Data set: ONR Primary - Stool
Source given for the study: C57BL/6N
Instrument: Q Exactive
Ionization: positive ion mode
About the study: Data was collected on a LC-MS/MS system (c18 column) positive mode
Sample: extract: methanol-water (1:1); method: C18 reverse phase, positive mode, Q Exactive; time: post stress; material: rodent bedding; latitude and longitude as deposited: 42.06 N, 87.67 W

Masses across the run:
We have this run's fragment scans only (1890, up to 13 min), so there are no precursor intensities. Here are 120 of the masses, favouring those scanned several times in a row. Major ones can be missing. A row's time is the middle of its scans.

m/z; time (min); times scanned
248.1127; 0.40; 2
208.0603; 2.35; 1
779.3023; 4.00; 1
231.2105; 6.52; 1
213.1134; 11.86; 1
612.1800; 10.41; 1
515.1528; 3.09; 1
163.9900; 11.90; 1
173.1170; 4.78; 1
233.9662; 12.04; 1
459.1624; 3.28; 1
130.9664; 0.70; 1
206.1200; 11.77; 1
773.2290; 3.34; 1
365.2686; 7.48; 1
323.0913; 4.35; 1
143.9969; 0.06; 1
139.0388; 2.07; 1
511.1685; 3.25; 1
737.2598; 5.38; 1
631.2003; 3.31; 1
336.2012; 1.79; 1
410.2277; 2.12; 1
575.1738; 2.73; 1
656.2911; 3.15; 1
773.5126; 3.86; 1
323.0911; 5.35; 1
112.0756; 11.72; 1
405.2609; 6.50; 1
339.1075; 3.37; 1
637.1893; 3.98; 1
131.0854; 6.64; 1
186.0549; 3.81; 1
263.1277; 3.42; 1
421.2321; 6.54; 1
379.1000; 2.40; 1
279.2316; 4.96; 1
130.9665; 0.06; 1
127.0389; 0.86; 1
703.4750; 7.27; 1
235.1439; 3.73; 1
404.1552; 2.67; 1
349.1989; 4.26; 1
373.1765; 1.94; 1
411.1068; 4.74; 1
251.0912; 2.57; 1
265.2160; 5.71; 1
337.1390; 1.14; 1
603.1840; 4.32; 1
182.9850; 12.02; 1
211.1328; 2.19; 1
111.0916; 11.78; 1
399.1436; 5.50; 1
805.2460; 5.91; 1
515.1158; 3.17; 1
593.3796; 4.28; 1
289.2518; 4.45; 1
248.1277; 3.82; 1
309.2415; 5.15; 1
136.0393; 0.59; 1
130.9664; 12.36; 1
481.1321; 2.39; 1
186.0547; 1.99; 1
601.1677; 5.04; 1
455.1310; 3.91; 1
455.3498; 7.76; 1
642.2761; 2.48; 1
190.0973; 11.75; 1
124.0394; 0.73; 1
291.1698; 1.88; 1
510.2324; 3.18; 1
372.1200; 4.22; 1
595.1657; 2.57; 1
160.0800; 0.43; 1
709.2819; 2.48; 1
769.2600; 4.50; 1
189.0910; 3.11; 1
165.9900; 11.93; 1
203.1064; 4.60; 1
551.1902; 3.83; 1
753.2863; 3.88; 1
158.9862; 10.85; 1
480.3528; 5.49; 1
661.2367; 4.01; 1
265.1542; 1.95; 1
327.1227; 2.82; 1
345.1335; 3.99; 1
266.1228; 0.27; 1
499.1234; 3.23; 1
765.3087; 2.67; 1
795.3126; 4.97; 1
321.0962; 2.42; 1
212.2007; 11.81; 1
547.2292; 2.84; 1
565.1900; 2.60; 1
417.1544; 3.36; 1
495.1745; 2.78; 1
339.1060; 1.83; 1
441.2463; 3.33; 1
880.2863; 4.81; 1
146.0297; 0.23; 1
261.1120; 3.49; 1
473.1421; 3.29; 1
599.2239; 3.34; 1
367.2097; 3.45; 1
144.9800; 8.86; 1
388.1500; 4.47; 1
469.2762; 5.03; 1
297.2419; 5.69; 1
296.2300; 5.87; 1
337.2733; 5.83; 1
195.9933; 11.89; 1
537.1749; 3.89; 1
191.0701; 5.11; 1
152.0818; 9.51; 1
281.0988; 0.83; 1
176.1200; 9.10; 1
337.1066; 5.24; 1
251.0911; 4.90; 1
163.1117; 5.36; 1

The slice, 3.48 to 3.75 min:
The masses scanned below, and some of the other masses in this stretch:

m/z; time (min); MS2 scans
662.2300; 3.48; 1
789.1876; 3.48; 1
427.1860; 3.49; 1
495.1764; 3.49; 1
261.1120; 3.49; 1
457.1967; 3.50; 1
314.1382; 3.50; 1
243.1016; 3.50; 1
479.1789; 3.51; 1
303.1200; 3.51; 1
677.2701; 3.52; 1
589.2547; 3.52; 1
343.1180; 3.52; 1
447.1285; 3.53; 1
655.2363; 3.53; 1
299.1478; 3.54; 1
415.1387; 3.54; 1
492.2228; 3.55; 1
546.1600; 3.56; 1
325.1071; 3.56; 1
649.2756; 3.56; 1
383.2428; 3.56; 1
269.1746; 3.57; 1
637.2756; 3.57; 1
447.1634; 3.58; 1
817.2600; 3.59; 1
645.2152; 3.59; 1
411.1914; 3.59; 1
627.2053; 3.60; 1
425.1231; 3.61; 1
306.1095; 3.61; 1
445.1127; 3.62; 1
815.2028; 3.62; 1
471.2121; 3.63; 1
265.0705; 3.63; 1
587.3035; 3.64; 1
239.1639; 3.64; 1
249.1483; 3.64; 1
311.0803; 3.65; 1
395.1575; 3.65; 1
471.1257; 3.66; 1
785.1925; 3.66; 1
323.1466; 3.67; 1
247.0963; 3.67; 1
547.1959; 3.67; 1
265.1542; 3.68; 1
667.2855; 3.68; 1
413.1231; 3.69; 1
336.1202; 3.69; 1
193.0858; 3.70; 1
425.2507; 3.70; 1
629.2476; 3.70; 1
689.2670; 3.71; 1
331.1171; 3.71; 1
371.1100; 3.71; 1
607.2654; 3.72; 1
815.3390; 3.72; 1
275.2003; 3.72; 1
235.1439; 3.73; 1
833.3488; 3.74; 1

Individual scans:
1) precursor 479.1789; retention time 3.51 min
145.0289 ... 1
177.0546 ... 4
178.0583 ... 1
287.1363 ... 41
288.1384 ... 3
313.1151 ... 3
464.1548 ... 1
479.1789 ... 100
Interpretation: C24H28N2NaO7+; most likely C24H28N2O7 as [M+Na]+. No structure assigned. Confidence 0.89. Class: Cinnamic acids and derivatives.
Fragment ions:
  479.1789: C24H28N2NaO7+ (precursor)
  313.1151: C15H18N2NaO4+
  287.1363: C14H20N2NaO3+
  177.0546: C10H9O3+

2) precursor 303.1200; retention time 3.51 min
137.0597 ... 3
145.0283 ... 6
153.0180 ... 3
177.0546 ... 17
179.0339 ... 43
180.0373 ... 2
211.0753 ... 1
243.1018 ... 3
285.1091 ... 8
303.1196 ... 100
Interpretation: C15H20NaO5+; most likely C15H20O5 as [M+Na]+. No structure assigned. Confidence 0.76.
Fragment ions:
  303.1196: C15H20NaO5+ (precursor)
  285.1091: C15H18NaO4+
  243.1018: C15H15O3+
  179.0339: C9H7O4+
  177.0546: C10H9O3+
  153.0180: C7H5O4+
  145.0283: C9H5O2+
  137.0597: C8H9O2+

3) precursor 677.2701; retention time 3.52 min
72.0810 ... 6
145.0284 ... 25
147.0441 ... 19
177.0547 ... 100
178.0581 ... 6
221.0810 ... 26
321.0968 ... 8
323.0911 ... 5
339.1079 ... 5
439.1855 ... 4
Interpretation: Low-mass fragments fit 72.0810 C4H10N+. Formula candidates: C36H41N2O11+ 0.23. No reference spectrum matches.

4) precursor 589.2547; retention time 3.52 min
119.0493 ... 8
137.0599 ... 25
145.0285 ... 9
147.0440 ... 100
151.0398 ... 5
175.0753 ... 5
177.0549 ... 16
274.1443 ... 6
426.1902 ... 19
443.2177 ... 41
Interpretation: Ion formula probably C33H37N2O8+. Confidence 0.56.
Fragment ions:
  443.2177: C24H31N2O6+
  426.1902: C24H28NO6+
  274.1443: C16H20NO3+
  177.0549: C10H9O3+
  175.0753: C11H11O2+
  151.0398: C8H7O3+
  147.0440: C9H7O2+
  145.0285: C9H5O2+
  137.0599: C8H9O2+
  119.0493: C8H7O+

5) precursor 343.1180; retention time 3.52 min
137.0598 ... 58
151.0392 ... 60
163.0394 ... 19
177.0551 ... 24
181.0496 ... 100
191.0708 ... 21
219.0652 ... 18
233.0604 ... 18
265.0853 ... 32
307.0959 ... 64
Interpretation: Composition C19H19O6+; not identified further. Confidence 0.95.
Fragment ions:
  307.0959: C19H15O4+
  265.0853: C17H13O3+
  233.0604: C16H9O2+
  219.0652: C12H11O4+
  191.0708: C11H11O3+
  181.0496: C9H9O4+
  177.0551: C10H9O3+
  163.0394: C9H7O3+
  151.0392: C8H7O3+
  137.0598: C8H9O2+

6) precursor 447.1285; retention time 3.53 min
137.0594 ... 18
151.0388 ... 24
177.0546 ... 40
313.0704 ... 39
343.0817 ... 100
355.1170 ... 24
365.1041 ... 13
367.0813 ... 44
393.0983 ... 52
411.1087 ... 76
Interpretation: Tentatively COc1cc(-c2cc(=O)c3c(O)c(C4OC(C)C(O)C(O)C4O)c(O)cc3o2)ccc1O or a related isomer (C22H22O10, [M+H]+). Confidence 0.52. Class: Flavonoids.
Fragment ions:
  411.1087: C22H19O8+
  393.0983: C22H17O7+
  367.0813: C20H15O7+
  355.1170: C20H19O6+
  343.0817: C18H15O7+
  313.0704: C17H13O6+
  177.0546: C10H9O3+
  151.0388: C8H7O3+
  137.0594: C8H9O2+

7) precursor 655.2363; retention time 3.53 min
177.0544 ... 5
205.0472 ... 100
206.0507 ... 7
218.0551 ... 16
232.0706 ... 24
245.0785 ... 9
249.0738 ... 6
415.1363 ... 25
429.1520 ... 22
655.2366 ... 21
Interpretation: C32H40NaO13+; most likely C32H40O13 as [M+Na]+. No structure assigned. Confidence 0.98.
Fragment ions:
  655.2366: C32H40NaO13+ (precursor)
  429.1520: C21H26NaO8+
  415.1363: C20H24NaO8+
  249.0738: C11H14NaO5+
  245.0785: C12H14NaO4+
  232.0706: C11H13NaO4+•
  218.0551: C10H11NaO4+•
  205.0472: C9H10NaO4+
  177.0544: C10H9O3+
Structure candidates for C32H40O13 [M+Na]+, most likely first:
  COc1cc(C(O)C(CO)Oc2c(OC)cc(C(O)C(CO)Oc3c(OC)cc(C=CCO)cc3OC)cc2OC)ccc1O (in silico), p=8%
  COc1cc(C(O)C(CO)Oc2c(OC)cc(C=CCO)cc2OC)ccc1OC(CO)C(O)c1cc(OC)c(O)c(OC)c1 (in silico), p=3%
  other, p=89%

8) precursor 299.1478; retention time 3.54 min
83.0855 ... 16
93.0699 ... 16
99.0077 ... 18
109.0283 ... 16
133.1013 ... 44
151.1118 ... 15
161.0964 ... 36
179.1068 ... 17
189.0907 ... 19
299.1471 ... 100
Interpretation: Low-mass fragments fit 151.1118 C10H15O+, 133.1013 C10H13+, 109.0283 C6H5O2+, 99.0077 C4H3O3+, 93.0699 C7H9+, 83.0855 C6H11+. Formula candidates: C15H23O6+ 0.33. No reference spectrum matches.

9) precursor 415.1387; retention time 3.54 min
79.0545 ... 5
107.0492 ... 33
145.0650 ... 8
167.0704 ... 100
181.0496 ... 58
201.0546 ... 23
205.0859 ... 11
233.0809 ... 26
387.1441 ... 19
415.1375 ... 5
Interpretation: Composition C22H23O8+; not identified further. Confidence 0.99.
Fragment ions:
  415.1375: C22H23O8+ (precursor)
  387.1441: C21H23O7+
  233.0809: C13H13O4+
  205.0859: C12H13O3+
  201.0546: C12H9O3+
  181.0496: C9H9O4+
  167.0704: C9H11O3+
  145.0650: C10H9O+
  107.0492: C7H7O+
  79.0545: C6H7+

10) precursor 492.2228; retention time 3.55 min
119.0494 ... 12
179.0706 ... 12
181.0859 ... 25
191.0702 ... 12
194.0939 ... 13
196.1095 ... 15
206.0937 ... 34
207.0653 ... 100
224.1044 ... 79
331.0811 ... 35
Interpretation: C25H34NO9+; most likely C25H30O9 as [M+NH4]+. No structure assigned. Confidence 0.98.
Fragment ions:
  331.0811: C17H15O7+
  224.1044: C12H16O4+•
  207.0653: C11H11O4+
  206.0937: C12H14O3+•
  196.1095: C11H16O3+•
  194.0939: C11H14O3+•
  191.0702: C11H11O3+
  181.0859: C10H13O3+
  179.0706: C10H11O3+
  119.0494: C8H7O+
Structure candidates for C25H30O9 [M+NH4]+, most likely first:
  COc1cc(C(OC(C)=O)C(C)Oc2c(OC)cc(C=CC=O)cc2OC)cc(OC)c1OC (in silico), p=19%
  other, p=81%

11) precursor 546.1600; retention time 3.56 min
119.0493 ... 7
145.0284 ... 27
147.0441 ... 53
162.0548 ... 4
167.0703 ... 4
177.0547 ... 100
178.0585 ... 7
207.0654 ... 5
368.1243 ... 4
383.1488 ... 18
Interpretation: Ion formula probably C26H28NO12+. Confidence 0.74.
Fragment ions:
  383.1488: C22H23O6+
  207.0654: C11H11O4+
  177.0547: C10H9O3+
  167.0703: C9H11O3+
  162.0548: C9H8NO2+
  147.0441: C9H7O2+
  145.0284: C9H5O2+
  119.0493: C8H7O+

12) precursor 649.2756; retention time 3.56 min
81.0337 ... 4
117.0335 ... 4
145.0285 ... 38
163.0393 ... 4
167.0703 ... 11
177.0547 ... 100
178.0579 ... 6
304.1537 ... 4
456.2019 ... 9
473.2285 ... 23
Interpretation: C35H41N2O10+; most likely C35H40N2O10 as [M+H]+. No structure assigned. A better scan would help confirm this. Confidence 0.76.
Fragment ions:
  473.2285: C25H33N2O7+
  456.2019: C25H30NO7+
  177.0547: C10H9O3+
  167.0703: C9H11O3+
  163.0393: C9H7O3+
  145.0285: C9H5O2+
  117.0335: C8H5O+

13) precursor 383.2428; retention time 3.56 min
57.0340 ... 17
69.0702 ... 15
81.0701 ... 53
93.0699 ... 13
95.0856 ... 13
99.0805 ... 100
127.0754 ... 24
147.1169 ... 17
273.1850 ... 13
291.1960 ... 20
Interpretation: Precursor ion composition C21H35O6+; no structure assigned.
Fragment ions:
  291.1960: C18H27O3+
  273.1850: C18H25O2+
  147.1169: C11H15+
  127.0754: C7H11O2+
  99.0805: C6H11O+
  95.0856: C7H11+
  93.0699: C7H9+
  81.0701: C6H9+
  69.0702: C5H9+
  57.0340: C3H5O+

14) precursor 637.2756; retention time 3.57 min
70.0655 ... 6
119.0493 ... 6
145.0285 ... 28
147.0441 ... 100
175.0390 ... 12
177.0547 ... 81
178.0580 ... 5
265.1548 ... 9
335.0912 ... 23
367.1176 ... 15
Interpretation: Low-mass fragments fit 70.0655 C4H8N+. Formula candidates: C34H41N2O10+ 0.28. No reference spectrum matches.

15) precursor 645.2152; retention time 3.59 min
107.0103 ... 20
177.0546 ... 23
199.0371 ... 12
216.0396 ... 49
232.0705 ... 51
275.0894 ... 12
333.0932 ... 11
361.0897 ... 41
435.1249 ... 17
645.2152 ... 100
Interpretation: C30H38NaO14+; most likely C30H38O14 as [M+Na]+. No structure assigned. Confidence 1.00.
Fragment ions:
  645.2152: C30H38NaO14+ (precursor)
  435.1249: C19H24NaO10+
  361.0897: C16H18NaO8+
  333.0932: C15H18NaO7+
  275.0894: C13H16NaO5+
  232.0705: C11H13NaO4+•
  216.0396: C10H9NaO4+•
  199.0371: C10H8NaO3+
  177.0546: C10H9O3+
  107.0103: C4H4NaO2+

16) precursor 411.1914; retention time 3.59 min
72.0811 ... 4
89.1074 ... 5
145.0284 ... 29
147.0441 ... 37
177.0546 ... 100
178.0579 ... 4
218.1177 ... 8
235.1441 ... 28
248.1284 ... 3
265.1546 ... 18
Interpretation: Likely COc1cc(C=CC(=O)NCCCCNC(=O)C=Cc2ccc(O)cc2)ccc1O (C23H26N2O5, [M+H]+). Confidence 0.73. Class: Cinnamic acids and derivatives.
Fragment ions:
  265.1546: C14H21N2O3+
  235.1441: C13H19N2O2+
  218.1177: C13H16NO2+
  177.0546: C10H9O3+ feruloyl acylium
  147.0441: C9H7O2+ coumaroyl acylium
  145.0284: C9H5O2+
  89.1074: C4H13N2+
Structure candidates for C23H26N2O5 [M+H]+, most likely first:
  COc1cc(C=CC(=O)NCCCCNC(=O)C=Cc2ccc(O)cc2)ccc1O, p=73%
  Coumaroyl feruloylputrescine, COc1cc(C=CC(=O)N(CCCCN)C(=O)C=Cc2ccc(O)cc2)ccc1O, p=4%
  other, p=23%

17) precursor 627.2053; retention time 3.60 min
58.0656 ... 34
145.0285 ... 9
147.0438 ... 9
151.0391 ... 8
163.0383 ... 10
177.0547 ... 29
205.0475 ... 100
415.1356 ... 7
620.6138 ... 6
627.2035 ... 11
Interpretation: Ion formula probably C30H36NaO13+. Another ion of the same compound would help confirm this. Confidence 0.90.
Fragment ions:
  627.2035: C30H36NaO13+ (precursor)
  415.1356: C20H24NaO8+
  205.0475: C9H10NaO4+
  177.0547: C10H9O3+
  163.0383: C9H7O3+
  151.0391: C8H7O3+
  147.0438: C9H7O2+
  145.0285: C9H5O2+

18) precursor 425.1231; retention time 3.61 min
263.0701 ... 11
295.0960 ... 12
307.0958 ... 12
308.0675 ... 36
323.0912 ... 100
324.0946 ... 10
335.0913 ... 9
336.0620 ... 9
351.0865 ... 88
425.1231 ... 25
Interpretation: Composition C23H21O8+; not identified further. Confidence 0.99.
Fragment ions:
  425.1231: C23H21O8+ (precursor)
  351.0865: C20H15O6+
  335.0913: C20H15O5+
  323.0912: C19H15O5+
  308.0675: C18H12O5+•
  307.0958: C19H15O4+
  295.0960: C18H15O4+
  263.0701: C17H11O3+

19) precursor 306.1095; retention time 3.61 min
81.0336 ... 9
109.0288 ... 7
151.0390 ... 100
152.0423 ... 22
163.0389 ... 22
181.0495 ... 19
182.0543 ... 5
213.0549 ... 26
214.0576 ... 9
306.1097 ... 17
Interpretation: Ion formula probably C17H17NNaO3+. A better scan would help confirm this. Confidence 0.73.
Fragment ions:
  306.1097: C17H17NNaO3+ (precursor)
  213.0549: C13H9O3+
  181.0495: C10H8NNaO+•
  163.0389: C9H7O3+
  151.0390: C8H7O3+
  109.0288: C6H5O2+
  81.0336: C5H5O+

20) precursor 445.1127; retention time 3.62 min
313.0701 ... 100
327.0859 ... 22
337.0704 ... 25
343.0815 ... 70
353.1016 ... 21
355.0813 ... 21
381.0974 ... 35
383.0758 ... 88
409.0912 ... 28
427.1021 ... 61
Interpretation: Composition C22H21O10+; not identified further. Confidence 1.00. Class: Flavonoids.
Fragment ions:
  427.1021: C22H19O9+
  409.0912: C22H17O8+
  383.0758: C20H15O8+
  381.0974: C21H17O7+
  355.0813: C19H15O7+
  353.1016: C20H17O6+
  343.0815: C18H15O7+
  337.0704: C19H13O6+
  327.0859: C18H15O6+
  313.0701: C17H13O6+

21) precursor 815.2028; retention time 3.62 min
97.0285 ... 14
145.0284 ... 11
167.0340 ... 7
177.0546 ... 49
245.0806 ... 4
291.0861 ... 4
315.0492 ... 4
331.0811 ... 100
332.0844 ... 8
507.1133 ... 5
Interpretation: C38H38O20, [M+H]+: c1(OC2OC(C(=O)O)C(O)C(O)C2OC2OC(COC(=O)C=Cc3ccc(O)cc3)C(O)C(O)C2O)cc(O)c2c(=O)cc(-c3cc(OC)c(O)c(OC)c3)oc2c1 or an isomer (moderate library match).
Fragment ions:
  507.1133: C23H23O13+
  331.0811: C17H15O7+
  315.0492: C16H11O7+
  291.0861: C15H15O6+
  245.0806: C14H13O4+
  177.0546: C10H9O3+

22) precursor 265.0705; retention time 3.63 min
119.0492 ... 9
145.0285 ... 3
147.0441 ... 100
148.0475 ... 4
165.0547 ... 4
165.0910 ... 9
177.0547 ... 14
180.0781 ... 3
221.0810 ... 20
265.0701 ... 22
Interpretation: C13H13O6+; most likely C13H12O6 as [M+H]+. No structure assigned. Confidence 0.93. Class: Cinnamic acids and derivatives.
Fragment ions:
  265.0701: C13H13O6+ (precursor)
  221.0810: C12H13O4+
  177.0547: C10H9O3+
  165.0910: C10H13O2+
  165.0547: C9H9O3+
  147.0441: C9H7O2+
  119.0492: C8H7O+

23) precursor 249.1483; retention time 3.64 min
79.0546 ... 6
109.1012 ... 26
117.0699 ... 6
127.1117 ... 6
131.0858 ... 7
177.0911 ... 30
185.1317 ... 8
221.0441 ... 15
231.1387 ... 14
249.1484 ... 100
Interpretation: C15H21O3+; most likely C15H20O3 as [M+H]+. No structure assigned. Confidence 0.80.
Fragment ions:
  249.1484: C15H21O3+ (precursor)
  231.1387: C15H19O2+
  185.1317: C14H17+
  177.0911: C11H13O2+
  131.0858: C10H11+
  127.1117: C8H15O+
  117.0699: C9H9+
  109.1012: C8H13+
  79.0546: C6H7+

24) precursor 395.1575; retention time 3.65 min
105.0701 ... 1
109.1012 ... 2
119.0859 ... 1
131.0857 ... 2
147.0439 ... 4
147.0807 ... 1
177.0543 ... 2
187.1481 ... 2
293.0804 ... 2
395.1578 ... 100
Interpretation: Low-mass fragments fit 131.0857 C10H11+, 119.0859 C9H11+, 109.1012 C8H13+, 105.0701 C8H9+. Formula candidates: C20H24N2NaO5+ 0.09. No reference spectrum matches.

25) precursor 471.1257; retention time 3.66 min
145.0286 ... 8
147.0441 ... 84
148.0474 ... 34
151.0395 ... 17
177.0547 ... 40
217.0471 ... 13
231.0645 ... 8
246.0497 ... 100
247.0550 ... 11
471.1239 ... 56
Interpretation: C22H24NaO10+; most likely C22H24O10 as [M+Na]+. No structure assigned. A better scan would help confirm this. Confidence 0.85.
Fragment ions:
  471.1239: C22H24NaO10+ (precursor)
  246.0497: C11H11NaO5+•
  231.0645: C13H11O4+
  217.0471: C10H10NaO4+
  177.0547: C10H9O3+
  151.0395: C8H7O3+
  147.0441: C9H7O2+
  145.0286: C9H5O2+
Structure candidates for C22H24O10 [M+Na]+, most likely first:
  COc1cc(C(=O)C(CO)Oc2c(OC)cc(C=CC(=O)O)cc2OC)cc(OC)c1O (in silico), p=18%
  other, p=82%

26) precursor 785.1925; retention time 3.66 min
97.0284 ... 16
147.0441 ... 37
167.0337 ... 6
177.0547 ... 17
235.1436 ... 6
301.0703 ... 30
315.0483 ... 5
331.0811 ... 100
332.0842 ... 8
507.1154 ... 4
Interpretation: C37H37O19+; most likely C37H36O19 as [M+H]+. No structure assigned. Confidence 0.91. Class: Flavonoids.
Fragment ions:
  331.0811: C17H15O7+
  301.0703: C16H13O6+
  177.0547: C10H9O3+
  167.0337: C8H7O4+
  147.0441: C9H7O2+
  97.0284: C5H5O2+

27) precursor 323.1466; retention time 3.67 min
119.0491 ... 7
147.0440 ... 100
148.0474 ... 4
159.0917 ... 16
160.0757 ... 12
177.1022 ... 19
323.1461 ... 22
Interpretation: Low-mass fragments fit 159.0917 C10H11N2+. Commonly read as 159.0917 (tryptophan immonium), though other structures fit. Formula candidates: C13H19N6O4+ 0.11. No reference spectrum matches.

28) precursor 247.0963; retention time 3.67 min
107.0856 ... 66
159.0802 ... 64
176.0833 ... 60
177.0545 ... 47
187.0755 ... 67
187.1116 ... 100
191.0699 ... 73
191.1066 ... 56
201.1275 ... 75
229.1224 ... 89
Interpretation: Composition C14H15O4+; not identified further. Confidence 0.95.
Fragment ions:
  191.1066: C12H15O2+
  191.0699: C11H11O3+
  187.0755: C12H11O2+
  177.0545: C10H9O3+
  176.0833: C11H12O2+•
  159.0802: C11H11O+
  107.0856: C8H11+

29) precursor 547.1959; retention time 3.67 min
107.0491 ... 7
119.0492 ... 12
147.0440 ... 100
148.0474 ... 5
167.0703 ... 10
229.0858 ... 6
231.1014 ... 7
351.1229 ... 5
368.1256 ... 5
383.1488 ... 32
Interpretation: C31H31O9+; most likely C31H30O9 as [M+H]+. No structure assigned. Confidence 0.75.
Fragment ions:
  383.1488: C22H23O6+
  351.1229: C21H19O5+
  231.1014: C14H15O3+
  229.0858: C14H13O3+
  167.0703: C9H11O3+
  147.0440: C9H7O2+
  119.0492: C8H7O+
  107.0491: C7H7O+

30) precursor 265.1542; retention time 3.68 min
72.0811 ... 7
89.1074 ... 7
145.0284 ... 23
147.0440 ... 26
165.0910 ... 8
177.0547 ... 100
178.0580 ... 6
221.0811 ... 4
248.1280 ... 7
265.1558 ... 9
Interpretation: [M+H]+ of C14H20N2O3. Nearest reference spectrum Feruloylputrescine, N(CCCCN)C(=O)C=Cc1ccc(O)c(OC)c1; the fit is partial, so an isomer is as likely.
Fragment ions:
  265.1558: C14H21N2O3+ (precursor)
  248.1280: C14H18NO3+
  177.0547: C10H9O3+
  145.0284: C9H5O2+
  89.1074: C4H13N2+
  72.0811: C4H10N+

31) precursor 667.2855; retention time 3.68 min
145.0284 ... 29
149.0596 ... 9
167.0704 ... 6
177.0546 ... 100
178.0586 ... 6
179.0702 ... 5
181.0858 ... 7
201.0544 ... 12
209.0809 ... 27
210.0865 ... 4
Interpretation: Ion formula probably C35H43N2O11+. Confidence 0.75.
Fragment ions:
  209.0809: C11H13O4+
  201.0544: C12H9O3+
  181.0858: C10H13O3+
  179.0702: C10H11O3+
  177.0546: C10H9O3+
  167.0704: C9H11O3+
  149.0596: C9H9O2+
  145.0284: C9H5O2+

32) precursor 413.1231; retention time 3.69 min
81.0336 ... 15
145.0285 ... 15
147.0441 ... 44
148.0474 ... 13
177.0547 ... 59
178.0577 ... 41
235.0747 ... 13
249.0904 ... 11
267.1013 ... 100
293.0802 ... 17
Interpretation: Ion formula probably C22H21O8+. Confidence 0.54.
Fragment ions:
  293.0802: C18H13O4+
  267.1013: C17H15O3+
  249.0904: C17H13O2+
  235.0747: C16H11O2+
  177.0547: C10H9O3+
  147.0441: C9H7O2+
  145.0285: C9H5O2+
  81.0336: C5H5O+

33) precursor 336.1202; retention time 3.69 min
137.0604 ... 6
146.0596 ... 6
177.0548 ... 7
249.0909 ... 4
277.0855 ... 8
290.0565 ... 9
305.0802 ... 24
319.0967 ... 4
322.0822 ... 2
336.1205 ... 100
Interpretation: Composition C18H19NNaO4+; not identified further. Another ion of the same compound would help confirm this.

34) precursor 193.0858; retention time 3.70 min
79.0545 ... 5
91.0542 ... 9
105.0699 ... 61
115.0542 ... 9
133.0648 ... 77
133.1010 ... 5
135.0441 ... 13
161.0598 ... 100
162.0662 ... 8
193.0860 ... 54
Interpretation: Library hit: Sinapyl alcohol; C11H14O4; [M+H-H2O]+; COc1cc(C=CCO)cc(OC)c1O.
Fragment ions:
  193.0860: C11H13O3+ (precursor)
  161.0598: C10H9O2+
  135.0441: C8H7O2+
  133.0648: C9H9O+
  115.0542: C9H7+
  105.0699: C8H9+
  91.0542: C7H7+ benzyl/tropylium
  79.0545: C6H7+

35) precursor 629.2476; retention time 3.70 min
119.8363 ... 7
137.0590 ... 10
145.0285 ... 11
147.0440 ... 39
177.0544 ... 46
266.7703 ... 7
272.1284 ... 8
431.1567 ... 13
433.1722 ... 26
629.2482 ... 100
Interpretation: C33H38N2NaO9+; most likely C33H38N2O9 as [M+Na]+. No structure assigned. Another ion of the same compound would help confirm this. Confidence 0.79.
Fragment ions:
  629.2482: C33H38N2NaO9+ (precursor)
  433.1722: C23H26N2NaO5+
  431.1567: C23H24N2NaO5+
  272.1284: C16H18NO3+
  177.0544: C10H9O3+
  147.0440: C9H7O2+
  145.0285: C9H5O2+
  137.0590: C8H9O2+

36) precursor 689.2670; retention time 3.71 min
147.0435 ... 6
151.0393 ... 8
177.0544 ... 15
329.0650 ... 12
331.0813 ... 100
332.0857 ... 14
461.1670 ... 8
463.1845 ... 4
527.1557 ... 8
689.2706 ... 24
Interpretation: Ion formula probably C35H42N2NaO11+. Another ion of the same compound would help confirm this. Confidence 0.74.
Fragment ions:
  689.2706: C35H42N2NaO11+ (precursor)
  527.1557: C27H27O11+
  463.1845: C24H28N2NaO6+
  461.1670: C24H26N2NaO6+
  331.0813: C17H15O7+
  329.0650: C17H13O7+
  177.0544: C10H9O3+
  151.0393: C8H7O3+
  147.0435: C9H7O2+

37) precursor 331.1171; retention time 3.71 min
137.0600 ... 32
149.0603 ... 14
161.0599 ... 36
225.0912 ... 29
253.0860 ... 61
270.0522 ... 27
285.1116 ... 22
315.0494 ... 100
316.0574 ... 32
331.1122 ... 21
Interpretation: C18H19O6+; most likely C18H18O6 as [M+H]+. No structure assigned. Confidence 0.97.
Fragment ions:
  285.1116: C17H17O4+
  270.0522: C15H10O5+•
  253.0860: C16H13O3+
  225.0912: C15H13O2+
  161.0599: C10H9O2+
  149.0603: C9H9O2+
  137.0600: C8H9O2+

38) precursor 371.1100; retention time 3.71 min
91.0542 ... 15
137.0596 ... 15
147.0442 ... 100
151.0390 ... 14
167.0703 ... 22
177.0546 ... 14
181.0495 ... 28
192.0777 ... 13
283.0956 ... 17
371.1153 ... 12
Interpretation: Ion formula probably C18H20NaO7+. Confidence 0.56.
Fragment ions:
  283.0956: C17H15O4+
  192.0777: C11H12O3+•
  181.0495: C9H9O4+
  177.0546: C10H9O3+
  167.0703: C9H11O3+
  151.0390: C8H7O3+
  147.0442: C9H7O2+
  137.0596: C8H9O2+
  91.0542: C7H7+

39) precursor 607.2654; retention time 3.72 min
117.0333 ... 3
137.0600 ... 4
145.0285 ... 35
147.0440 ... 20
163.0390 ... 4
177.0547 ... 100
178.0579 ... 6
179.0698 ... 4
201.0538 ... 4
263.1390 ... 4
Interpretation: Elutes with scan 35, and together they fit one molecule, C33H38N2O9, as [M+Na]+ there and [M+H]+ here. So this ion is probably C33H39N2O9+.
Fragment ions:
  201.0538: C12H9O3+
  177.0547: C10H9O3+
  147.0440: C9H7O2+
  145.0285: C9H5O2+

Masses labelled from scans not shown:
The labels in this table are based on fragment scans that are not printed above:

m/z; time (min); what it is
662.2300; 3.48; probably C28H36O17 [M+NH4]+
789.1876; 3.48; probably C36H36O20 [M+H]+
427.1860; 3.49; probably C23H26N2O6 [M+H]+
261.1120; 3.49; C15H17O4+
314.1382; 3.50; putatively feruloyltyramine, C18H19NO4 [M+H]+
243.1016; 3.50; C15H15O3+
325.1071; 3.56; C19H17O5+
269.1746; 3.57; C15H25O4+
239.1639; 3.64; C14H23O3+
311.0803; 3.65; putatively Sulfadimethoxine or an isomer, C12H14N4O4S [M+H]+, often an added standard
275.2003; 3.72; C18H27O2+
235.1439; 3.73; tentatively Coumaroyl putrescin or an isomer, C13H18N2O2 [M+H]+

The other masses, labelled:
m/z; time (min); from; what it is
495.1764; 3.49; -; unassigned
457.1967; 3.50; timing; probably [M+H]+ of the molecule that gives 479.1789 (C24H28N2O7)
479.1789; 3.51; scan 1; probably C24H28N2O7 [M+Na]+
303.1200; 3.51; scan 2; probably C15H20O5 [M+Na]+
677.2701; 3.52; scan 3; unassigned
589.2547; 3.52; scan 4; tentatively C33H37N2O8+
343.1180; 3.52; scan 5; C19H19O6+
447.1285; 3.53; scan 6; tentatively COc1cc(-c2cc(=O)c3c(O)c(C4OC(C)C(O)C(O)C4O)c(O)cc3o2)ccc1O or an isomer, C22H22O10 [M+H]+
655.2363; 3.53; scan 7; probably C32H40O13 [M+Na]+
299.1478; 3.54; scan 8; unassigned
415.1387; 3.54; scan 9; C22H23O8+
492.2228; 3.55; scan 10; probably C25H30O9 [M+NH4]+
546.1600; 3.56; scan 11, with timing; probably [2M+NH4]+ of the molecule that gives 265.0705 (C13H12O6)
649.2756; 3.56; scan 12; probably C35H40N2O10 [M+H]+
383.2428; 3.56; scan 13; C21H35O6+
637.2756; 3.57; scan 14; unassigned
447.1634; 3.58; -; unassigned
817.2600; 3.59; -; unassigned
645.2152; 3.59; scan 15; probably C30H38O14 [M+Na]+
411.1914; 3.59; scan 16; likely COc1cc(C=CC(=O)NCCCCNC(=O)C=Cc2ccc(O)cc2)ccc1O, C23H26N2O5 [M+H]+
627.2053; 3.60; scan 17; tentatively C30H36NaO13+
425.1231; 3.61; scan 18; C23H21O8+
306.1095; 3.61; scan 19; tentatively C17H17NNaO3+
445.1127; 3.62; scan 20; C22H21O10+
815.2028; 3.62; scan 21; tentatively COc1cc(-c2cc(=O)c3c(O)cc(OC4OC(C(=O)O)C(O)C(O)C4OC4OC(COC(=O)C=Cc5ccc(O)cc5)C(O)C(O)C4O)cc3o2)cc(OC)c1O or an isomer, C38H38O20 [M+H]+
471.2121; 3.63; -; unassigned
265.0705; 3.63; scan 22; probably C13H12O6 [M+H]+
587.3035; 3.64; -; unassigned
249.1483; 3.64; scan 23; probably C15H20O3 [M+H]+
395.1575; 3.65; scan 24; unassigned
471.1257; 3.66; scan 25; probably C22H24O10 [M+Na]+
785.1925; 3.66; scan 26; probably C37H36O19 [M+H]+
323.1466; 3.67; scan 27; unassigned
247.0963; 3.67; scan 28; C14H15O4+
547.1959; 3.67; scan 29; probably C31H30O9 [M+H]+
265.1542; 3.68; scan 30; tentatively Feruloylputrescine or an isomer, C14H20N2O3 [M+H]+
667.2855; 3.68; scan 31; tentatively C35H43N2O11+
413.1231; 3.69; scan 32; tentatively C22H21O8+
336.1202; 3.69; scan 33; probably C18H19NNaO4+
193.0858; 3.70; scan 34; putatively Sinapyl alcohol, C11H14O4 [M+H-H2O]+
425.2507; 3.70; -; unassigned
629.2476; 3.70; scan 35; probably C33H38N2O9 [M+Na]+
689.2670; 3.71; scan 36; tentatively C35H42N2NaO11+
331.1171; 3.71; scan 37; probably C18H18O6 [M+H]+
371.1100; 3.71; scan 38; tentatively C18H20NaO7+
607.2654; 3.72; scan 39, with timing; probably [M+H]+ of the molecule that gives 629.2476 (C33H38N2O9)
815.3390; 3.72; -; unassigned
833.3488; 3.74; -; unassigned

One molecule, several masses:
- At 3.51 min, 2 masses probably come from one molecule, C24H28N2O7: 479.1789 [M+Na]+ and 457.1967 [M+H]+.
- At 3.63 min, 2 masses probably come from one molecule, C13H12O6: 265.0705 [M+H]+ and 546.1600 [2M+NH4]+.
- At 3.70 min, 2 masses probably come from one molecule, C33H38N2O9: 629.2476 [M+Na]+ and 607.2654 [M+H]+.